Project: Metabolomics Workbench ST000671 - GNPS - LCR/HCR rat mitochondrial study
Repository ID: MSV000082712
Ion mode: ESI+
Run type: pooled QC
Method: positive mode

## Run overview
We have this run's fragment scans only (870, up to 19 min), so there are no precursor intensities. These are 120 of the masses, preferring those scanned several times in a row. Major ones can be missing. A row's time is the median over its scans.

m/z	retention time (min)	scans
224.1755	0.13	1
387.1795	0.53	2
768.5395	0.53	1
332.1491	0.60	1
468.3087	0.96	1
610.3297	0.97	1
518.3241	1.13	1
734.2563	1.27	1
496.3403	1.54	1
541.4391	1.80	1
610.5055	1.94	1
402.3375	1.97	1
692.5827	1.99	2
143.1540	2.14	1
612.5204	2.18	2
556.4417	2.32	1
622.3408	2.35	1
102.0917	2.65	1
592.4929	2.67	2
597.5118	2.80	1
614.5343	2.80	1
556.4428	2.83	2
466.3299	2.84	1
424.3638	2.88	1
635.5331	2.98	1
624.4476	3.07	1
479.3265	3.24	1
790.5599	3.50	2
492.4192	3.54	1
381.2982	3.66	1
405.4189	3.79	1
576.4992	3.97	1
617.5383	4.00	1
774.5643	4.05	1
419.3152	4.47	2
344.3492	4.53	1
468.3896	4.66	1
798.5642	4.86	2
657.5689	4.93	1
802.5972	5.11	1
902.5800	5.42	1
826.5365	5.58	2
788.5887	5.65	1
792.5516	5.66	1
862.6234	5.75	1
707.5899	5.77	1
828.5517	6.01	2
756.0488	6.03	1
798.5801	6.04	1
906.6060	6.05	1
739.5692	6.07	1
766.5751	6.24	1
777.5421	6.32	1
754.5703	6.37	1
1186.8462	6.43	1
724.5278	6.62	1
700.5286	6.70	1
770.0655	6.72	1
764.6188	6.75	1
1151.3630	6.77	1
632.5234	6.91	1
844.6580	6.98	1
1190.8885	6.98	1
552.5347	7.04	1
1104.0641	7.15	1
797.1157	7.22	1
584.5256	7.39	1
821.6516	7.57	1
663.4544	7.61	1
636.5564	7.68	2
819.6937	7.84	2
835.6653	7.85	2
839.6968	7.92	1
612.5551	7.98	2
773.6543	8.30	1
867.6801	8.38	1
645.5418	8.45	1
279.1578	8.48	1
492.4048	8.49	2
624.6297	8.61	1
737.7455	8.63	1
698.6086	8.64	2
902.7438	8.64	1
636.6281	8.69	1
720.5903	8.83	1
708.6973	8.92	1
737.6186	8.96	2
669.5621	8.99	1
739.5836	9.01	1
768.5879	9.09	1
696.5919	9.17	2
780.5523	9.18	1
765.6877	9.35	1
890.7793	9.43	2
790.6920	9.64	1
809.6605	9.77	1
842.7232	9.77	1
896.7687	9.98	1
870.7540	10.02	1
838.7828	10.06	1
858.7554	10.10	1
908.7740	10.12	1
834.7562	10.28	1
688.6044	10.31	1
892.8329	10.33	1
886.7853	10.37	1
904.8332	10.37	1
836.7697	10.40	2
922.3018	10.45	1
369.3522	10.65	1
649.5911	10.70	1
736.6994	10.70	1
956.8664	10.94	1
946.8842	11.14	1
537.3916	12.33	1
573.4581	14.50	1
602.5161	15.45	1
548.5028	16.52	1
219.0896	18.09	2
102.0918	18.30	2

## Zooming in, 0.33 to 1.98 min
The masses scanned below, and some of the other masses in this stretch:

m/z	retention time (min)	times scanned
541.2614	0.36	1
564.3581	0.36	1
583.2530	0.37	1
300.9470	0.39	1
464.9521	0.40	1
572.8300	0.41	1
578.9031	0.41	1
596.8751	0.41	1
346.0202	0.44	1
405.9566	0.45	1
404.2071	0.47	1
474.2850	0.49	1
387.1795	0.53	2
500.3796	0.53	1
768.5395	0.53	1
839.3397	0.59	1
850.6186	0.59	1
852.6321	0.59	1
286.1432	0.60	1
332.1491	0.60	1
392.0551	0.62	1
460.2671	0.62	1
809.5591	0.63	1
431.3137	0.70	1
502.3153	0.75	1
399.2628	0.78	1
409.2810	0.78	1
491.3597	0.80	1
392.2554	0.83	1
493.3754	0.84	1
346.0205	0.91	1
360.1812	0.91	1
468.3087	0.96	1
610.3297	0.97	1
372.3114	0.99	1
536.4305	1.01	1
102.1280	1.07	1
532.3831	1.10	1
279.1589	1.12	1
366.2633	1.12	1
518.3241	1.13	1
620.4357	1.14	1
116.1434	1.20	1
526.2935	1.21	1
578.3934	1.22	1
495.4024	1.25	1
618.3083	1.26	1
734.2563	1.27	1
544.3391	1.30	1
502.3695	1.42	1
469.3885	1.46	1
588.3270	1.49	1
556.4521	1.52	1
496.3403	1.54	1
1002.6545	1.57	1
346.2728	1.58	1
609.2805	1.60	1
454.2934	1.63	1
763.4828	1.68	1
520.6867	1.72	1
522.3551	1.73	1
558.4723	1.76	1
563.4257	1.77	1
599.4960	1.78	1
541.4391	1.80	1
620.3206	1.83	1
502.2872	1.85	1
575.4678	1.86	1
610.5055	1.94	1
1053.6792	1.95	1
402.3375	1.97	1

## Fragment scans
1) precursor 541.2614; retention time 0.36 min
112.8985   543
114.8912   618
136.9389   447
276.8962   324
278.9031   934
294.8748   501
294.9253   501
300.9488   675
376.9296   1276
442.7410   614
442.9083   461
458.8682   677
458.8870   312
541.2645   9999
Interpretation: Tentative composition C22H46KO12+. Another ion of the same compound would help confirm this.

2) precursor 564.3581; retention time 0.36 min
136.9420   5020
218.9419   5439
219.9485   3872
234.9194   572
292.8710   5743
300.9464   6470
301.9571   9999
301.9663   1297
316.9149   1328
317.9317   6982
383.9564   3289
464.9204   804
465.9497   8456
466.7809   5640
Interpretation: The ion is C24H54NO13+. This scan alone may not settle the call. Some main peaks are unassigned, so the spectrum may be mixed.

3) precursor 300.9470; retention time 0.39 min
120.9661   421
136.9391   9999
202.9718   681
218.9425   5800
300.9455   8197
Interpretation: Reads as inorganic or metal-containing ion.

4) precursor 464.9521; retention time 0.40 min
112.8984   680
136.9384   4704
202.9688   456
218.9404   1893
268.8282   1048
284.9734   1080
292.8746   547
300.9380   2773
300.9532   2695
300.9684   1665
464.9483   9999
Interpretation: Reads as inorganic or metal-containing ion.

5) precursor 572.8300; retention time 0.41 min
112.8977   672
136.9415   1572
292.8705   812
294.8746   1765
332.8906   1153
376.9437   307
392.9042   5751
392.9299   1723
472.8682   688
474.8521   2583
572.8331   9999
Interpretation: Reads as inorganic or metal-containing ion.

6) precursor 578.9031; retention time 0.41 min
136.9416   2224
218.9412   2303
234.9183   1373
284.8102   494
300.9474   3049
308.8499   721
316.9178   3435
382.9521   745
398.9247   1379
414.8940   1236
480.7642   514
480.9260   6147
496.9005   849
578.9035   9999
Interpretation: Reads as inorganic or metal-containing ion.

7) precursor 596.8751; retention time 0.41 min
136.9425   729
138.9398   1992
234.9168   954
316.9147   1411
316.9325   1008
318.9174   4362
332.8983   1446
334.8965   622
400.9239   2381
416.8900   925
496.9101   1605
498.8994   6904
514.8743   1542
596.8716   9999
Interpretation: Reads as inorganic or metal-containing ion. This scan alone may not settle the call.

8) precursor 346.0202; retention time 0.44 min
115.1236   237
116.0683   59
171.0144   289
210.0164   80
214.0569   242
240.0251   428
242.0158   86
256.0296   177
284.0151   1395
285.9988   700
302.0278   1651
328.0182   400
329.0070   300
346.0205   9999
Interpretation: Neutral losses: C2H4O2 to 285.9988. Fragments with one fitting formula: 115.1236 C6H15N2+. No formula scored well. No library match.

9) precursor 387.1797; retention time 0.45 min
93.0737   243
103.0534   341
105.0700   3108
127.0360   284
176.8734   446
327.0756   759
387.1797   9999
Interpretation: C22H27O6+; most likely C22H26O6 as [M+H]+. No structure assigned. This scan alone may not settle the call.
Assigned peaks: 103.0534 C8H7+ | 105.0700 C8H9+ | 387.1797 precursor
Structure candidates for C22H26O6 [M+H]+, most likely first: 46% Cc1ccc(C2OC3COC(c4ccc(C)cc4)OC3C(C(O)CO)O2)cc1 | 5% Cc1ccc(C2OCC(C3OC(c4ccc(C)cc4)OC3C(O)CO)O2)cc1 | 3% Cc1ccc(C2OCC(C(O)C(O)C3COC(c4ccc(C)cc4)O3)O2)cc1 | 46% other

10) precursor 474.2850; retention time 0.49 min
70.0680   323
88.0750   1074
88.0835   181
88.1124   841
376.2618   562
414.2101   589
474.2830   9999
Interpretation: Fragments with one fitting formula: 88.1124 C5H14N+, 88.0750 C4H10NO+. No formula scored well. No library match.

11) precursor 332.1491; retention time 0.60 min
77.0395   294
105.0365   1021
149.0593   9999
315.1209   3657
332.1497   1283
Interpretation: [M+NH4]+ of C18H18O5, probably Diethylene glycol dibenzoate, O=C(OCCOCCOC(=O)c1ccccc1)c1ccccc1. Likely class: Benzene and substituted derivatives.
Assigned peaks: 149.0593 C9H9O2+ | 332.1497 precursor
Structure candidates for C18H18O5 [M+NH4]+, most likely first: 87% Diethylene glycol dibenzoate, O=C(OCCOCCOC(=O)c1ccccc1)c1ccccc1 | 13% other

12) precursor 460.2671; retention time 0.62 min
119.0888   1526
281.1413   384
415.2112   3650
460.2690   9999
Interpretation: Tentative composition C26H38NO6+.
Assigned peaks: 281.1413 C18H19NO2+• | 415.2112 C24H31O6+ (C2H7N lost) | 460.2690 precursor

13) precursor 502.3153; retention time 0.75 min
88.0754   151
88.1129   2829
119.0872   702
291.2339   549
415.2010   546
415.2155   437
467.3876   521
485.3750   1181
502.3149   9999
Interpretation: Fragments with one fitting formula: 88.1129 C5H14N+, 88.0754 C4H10NO+. No formula scored well. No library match.

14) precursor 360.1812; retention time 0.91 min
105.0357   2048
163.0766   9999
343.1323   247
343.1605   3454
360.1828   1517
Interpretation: Tentatively Di(propylene glycol) dibenzoate, CC(COCC(C)OC(=O)c1ccccc1)OC(=O)c1ccccc1 or a related isomer (C20H22O5, [M+NH4]+).
Assigned peaks: 163.0766 C10H11O2+ | 360.1828 precursor
Structure candidates for C20H22O5 [M+NH4]+, most likely first: 40% Di(propylene glycol) dibenzoate, CC(COCC(C)OC(=O)c1ccccc1)OC(=O)c1ccccc1 | 8% 3-(3-benzoyloxypropoxy)propyl benzoate, O=C(OCCCOCCCOC(=O)c1ccccc1)c1ccccc1 | 4% 2-(2-benzoyloxypropoxy)propyl benzoate, CC(COC(=O)c1ccccc1)OCC(C)OC(=O)c1ccccc1 | 3% 2-(1-benzoyloxypropan-2-yloxy)propyl benzoate, CC(COC(=O)c1ccccc1)OC(C)COC(=O)c1ccccc1 | 45% other

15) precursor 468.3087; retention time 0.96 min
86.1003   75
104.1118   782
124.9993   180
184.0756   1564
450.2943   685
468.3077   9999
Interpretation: Lipid LPC 14:0 (C22H46NO7P, [M+H]+), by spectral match. (lysophosphatidylcholine).
Assigned peaks: 124.9993 C2H6O4P+ | 184.0756 C12H10NO+ | 468.3077 precursor

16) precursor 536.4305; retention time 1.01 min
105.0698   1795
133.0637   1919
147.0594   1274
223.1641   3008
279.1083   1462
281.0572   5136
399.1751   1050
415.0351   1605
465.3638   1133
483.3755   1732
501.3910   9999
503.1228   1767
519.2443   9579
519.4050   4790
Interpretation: Neutral losses: NH3 to 519.4050. Fragments with one fitting formula: 105.0698 C8H9+. No formula scored well. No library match.

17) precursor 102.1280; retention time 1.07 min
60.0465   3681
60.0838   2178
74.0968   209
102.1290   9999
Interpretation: Tentative composition C6H16N+.

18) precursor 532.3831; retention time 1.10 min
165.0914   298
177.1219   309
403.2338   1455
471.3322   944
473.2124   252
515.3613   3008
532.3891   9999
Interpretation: [M+NH4]+ of C28H50O8; best candidate, uncertain: CC(C)(C)CC(C)(C)c1ccc(OCCOCCOCCOCCOCCOCCOCCO)cc1. Likely class: Benzene and substituted derivatives. This scan alone may not settle the call.
Assigned peaks: 165.0914 C10H13O2+ | 403.2338 C20H35O8+ | 471.3322 C26H47O7+ (C2H7NO lost) | 515.3613 C28H51O8+ (NH3 lost) | 532.3891 precursor
Structure candidates for C28H50O8 [M+NH4]+, most likely first: 63% CC(C)(C)CC(C)(C)c1ccc(OCCOCCOCCOCCOCCOCCOCCO)cc1 | 4% CCCCCC(C)(C)c1ccc(OCCOCCOCCOCCOCCOCCOCCO)cc1 | 33% other

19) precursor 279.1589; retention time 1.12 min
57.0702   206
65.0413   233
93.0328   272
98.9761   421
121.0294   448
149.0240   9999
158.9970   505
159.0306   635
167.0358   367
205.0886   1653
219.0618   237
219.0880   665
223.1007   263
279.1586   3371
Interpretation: Tentatively Diisobutyl phthalate, CC(C)COC(=O)c1ccccc1C(=O)OCC(C)C or a related isomer (C16H22O4, [M+H]+).
Assigned peaks: 121.0294 C7H5O2+ | 149.0240 C8H5O3+ | 279.1586 precursor

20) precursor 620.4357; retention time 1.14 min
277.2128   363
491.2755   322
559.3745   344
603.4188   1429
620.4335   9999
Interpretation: The ion is C32H62NO10+. This scan alone may not settle the call.

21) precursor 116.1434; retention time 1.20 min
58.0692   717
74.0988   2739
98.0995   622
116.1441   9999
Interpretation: The ion is C7H18N+.

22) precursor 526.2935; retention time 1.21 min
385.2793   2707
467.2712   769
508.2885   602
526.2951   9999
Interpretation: The ion is C27H45NO7P+. This scan alone may not settle the call.

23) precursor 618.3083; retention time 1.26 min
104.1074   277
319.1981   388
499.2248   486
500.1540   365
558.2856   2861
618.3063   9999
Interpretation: Neutral losses: C2H4O2 to 558.2856. Fragments with one fitting formula: 104.1074 C5H14NO+. No formula scored well. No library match.

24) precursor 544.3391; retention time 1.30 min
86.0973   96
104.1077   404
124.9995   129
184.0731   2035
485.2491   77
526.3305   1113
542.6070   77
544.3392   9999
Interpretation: LPC 20:4, C28H50NO7P, [M+H]+; lysophosphatidylcholine by its class-specific fragments.
Assigned peaks: 86.0973 C5H12N+ | 104.1077 C5H14NO+ | 124.9995 C2H6O4P+ | 184.0731 C5H15NO4P+ | 526.3305 C28H49NO6P+ (H2O lost) | 544.3392 precursor

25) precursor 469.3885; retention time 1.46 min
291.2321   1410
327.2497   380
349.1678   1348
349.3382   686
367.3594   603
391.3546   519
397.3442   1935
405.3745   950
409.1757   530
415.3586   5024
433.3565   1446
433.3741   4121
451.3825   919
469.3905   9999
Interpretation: Neutral losses: 3 H2O to 415.3586, CH2O2 + H2O to 405.3745. No formula scored well. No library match.

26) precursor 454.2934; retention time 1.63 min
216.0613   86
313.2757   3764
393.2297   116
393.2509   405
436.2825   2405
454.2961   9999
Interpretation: Level 3: LPE 16:0 | C21H44NO7P | [M+H]+. The spectrum gives chain length, not branching or attachment site.
Assigned peaks: 313.2757 C19H37O3+ | 436.2825 C21H43NO6P+ (H2O lost) | 454.2961 precursor

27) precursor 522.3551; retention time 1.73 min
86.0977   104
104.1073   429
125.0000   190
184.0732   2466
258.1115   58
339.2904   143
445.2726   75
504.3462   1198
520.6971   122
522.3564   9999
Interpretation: Lipid: LPC 18:1 (C26H52NO7P, [M+H]+). The chain is known only by its carbons and double bonds.
Assigned peaks: 104.1073 C5H14NO+ | 125.0000 C2H6O4P+ | 184.0732 C5H15NO4P+ | 339.2904 C21H39O3+ | 504.3462 C26H51NO6P+ (H2O lost) | 522.3564 precursor

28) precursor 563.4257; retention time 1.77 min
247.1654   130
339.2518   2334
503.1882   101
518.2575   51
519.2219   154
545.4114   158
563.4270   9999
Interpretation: Tentative composition C32H60NaO6+. Another ion of the same compound would help confirm this.

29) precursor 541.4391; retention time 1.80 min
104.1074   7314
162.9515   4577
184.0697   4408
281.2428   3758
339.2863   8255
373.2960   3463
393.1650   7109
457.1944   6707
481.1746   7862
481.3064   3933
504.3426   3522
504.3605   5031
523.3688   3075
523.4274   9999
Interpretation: Neutral losses: H2O to 523.4274. Fragments with one fitting formula: 104.1074 C5H14NO+. No formula scored well. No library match.

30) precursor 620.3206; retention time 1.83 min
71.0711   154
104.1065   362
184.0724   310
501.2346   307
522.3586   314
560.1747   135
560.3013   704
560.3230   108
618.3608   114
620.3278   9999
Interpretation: Neutral losses: C2H4O2 to 560.3013. Fragments with one fitting formula: 104.1065 C5H14NO+. Formula candidates: C31H51KNO9+ 0.11. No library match.

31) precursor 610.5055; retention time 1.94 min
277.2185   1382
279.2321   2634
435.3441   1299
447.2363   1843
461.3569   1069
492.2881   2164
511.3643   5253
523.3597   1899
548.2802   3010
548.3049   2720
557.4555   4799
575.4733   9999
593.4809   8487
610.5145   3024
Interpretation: Tentative composition C36H68NO6+. This scan alone may not settle the call.

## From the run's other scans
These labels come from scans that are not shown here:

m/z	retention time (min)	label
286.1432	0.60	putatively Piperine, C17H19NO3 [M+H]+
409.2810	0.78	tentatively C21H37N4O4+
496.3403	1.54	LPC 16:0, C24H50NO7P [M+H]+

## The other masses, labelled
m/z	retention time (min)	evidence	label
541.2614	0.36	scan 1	tentatively C22H46KO12+
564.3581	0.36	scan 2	probably C24H54NO13+ (the spectrum may be mixed)
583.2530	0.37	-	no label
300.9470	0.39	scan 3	probably an inorganic or metal-containing ion
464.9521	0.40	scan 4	probably an inorganic or metal-containing ion
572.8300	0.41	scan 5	probably an inorganic or metal-containing ion
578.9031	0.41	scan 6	probably an inorganic or metal-containing ion
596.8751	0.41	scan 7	probably an inorganic or metal-containing ion
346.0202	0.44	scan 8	no label
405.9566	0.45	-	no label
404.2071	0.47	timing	probably [M+NH4]+ of the molecule that gives 387.1795 (C22H26O6)
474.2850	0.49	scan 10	no label
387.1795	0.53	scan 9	probably C22H26O6 [M+H]+
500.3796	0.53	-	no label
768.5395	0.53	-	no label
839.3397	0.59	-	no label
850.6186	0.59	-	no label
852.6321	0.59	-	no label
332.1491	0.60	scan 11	likely Diethylene glycol dibenzoate, C18H18O5 [M+NH4]+, usually a lab contaminant
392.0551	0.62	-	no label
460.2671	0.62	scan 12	tentatively C26H38NO6+
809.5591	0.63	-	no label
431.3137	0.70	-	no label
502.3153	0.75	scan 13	no label
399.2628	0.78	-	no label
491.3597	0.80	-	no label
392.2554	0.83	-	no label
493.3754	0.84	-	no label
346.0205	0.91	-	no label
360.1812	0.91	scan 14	tentatively Di(propylene glycol) dibenzoate or an isomer, C20H22O5 [M+NH4]+, usually a lab contaminant
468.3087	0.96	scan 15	putatively LPC 14:0, C22H46NO7P [M+H]+
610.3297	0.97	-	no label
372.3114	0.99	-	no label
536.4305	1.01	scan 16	no label
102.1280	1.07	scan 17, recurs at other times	tentatively C6H16N+ (perhaps background, or a peak's tail)
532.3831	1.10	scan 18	tentatively CC(C)(C)CC(C)(C)c1ccc(OCCOCCOCCOCCOCCOCCOCCO)cc1, C28H50O8 [M+NH4]+, usually a lab contaminant
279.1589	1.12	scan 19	tentatively Diisobutyl phthalate or an isomer, C16H22O4 [M+H]+, usually a lab contaminant
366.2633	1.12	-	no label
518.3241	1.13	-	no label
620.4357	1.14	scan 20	probably C32H62NO10+
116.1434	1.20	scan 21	probably C7H18N+
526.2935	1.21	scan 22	probably C27H45NO7P+
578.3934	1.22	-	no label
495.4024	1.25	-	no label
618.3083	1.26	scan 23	no label
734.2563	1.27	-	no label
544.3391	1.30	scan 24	LPC 20:4, C28H50NO7P [M+H]+
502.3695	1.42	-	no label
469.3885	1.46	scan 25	no label
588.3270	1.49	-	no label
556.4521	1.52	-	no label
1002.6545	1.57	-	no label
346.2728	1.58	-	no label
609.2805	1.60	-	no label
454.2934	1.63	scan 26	LPE 16:0, C21H44NO7P [M+H]+
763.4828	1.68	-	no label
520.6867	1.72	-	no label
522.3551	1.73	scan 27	LPC 18:1, C26H52NO7P [M+H]+
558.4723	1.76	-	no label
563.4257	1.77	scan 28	tentatively C32H60NaO6+
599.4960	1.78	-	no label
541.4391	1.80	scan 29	no label
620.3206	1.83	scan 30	no label
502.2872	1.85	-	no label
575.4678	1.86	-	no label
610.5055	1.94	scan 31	tentatively C36H68NO6+
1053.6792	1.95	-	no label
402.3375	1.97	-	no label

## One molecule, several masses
- At 0.53 min, 2 masses probably come from one molecule, C22H26O6: 387.1795 [M+H]+ and 404.2071 [M+NH4]+.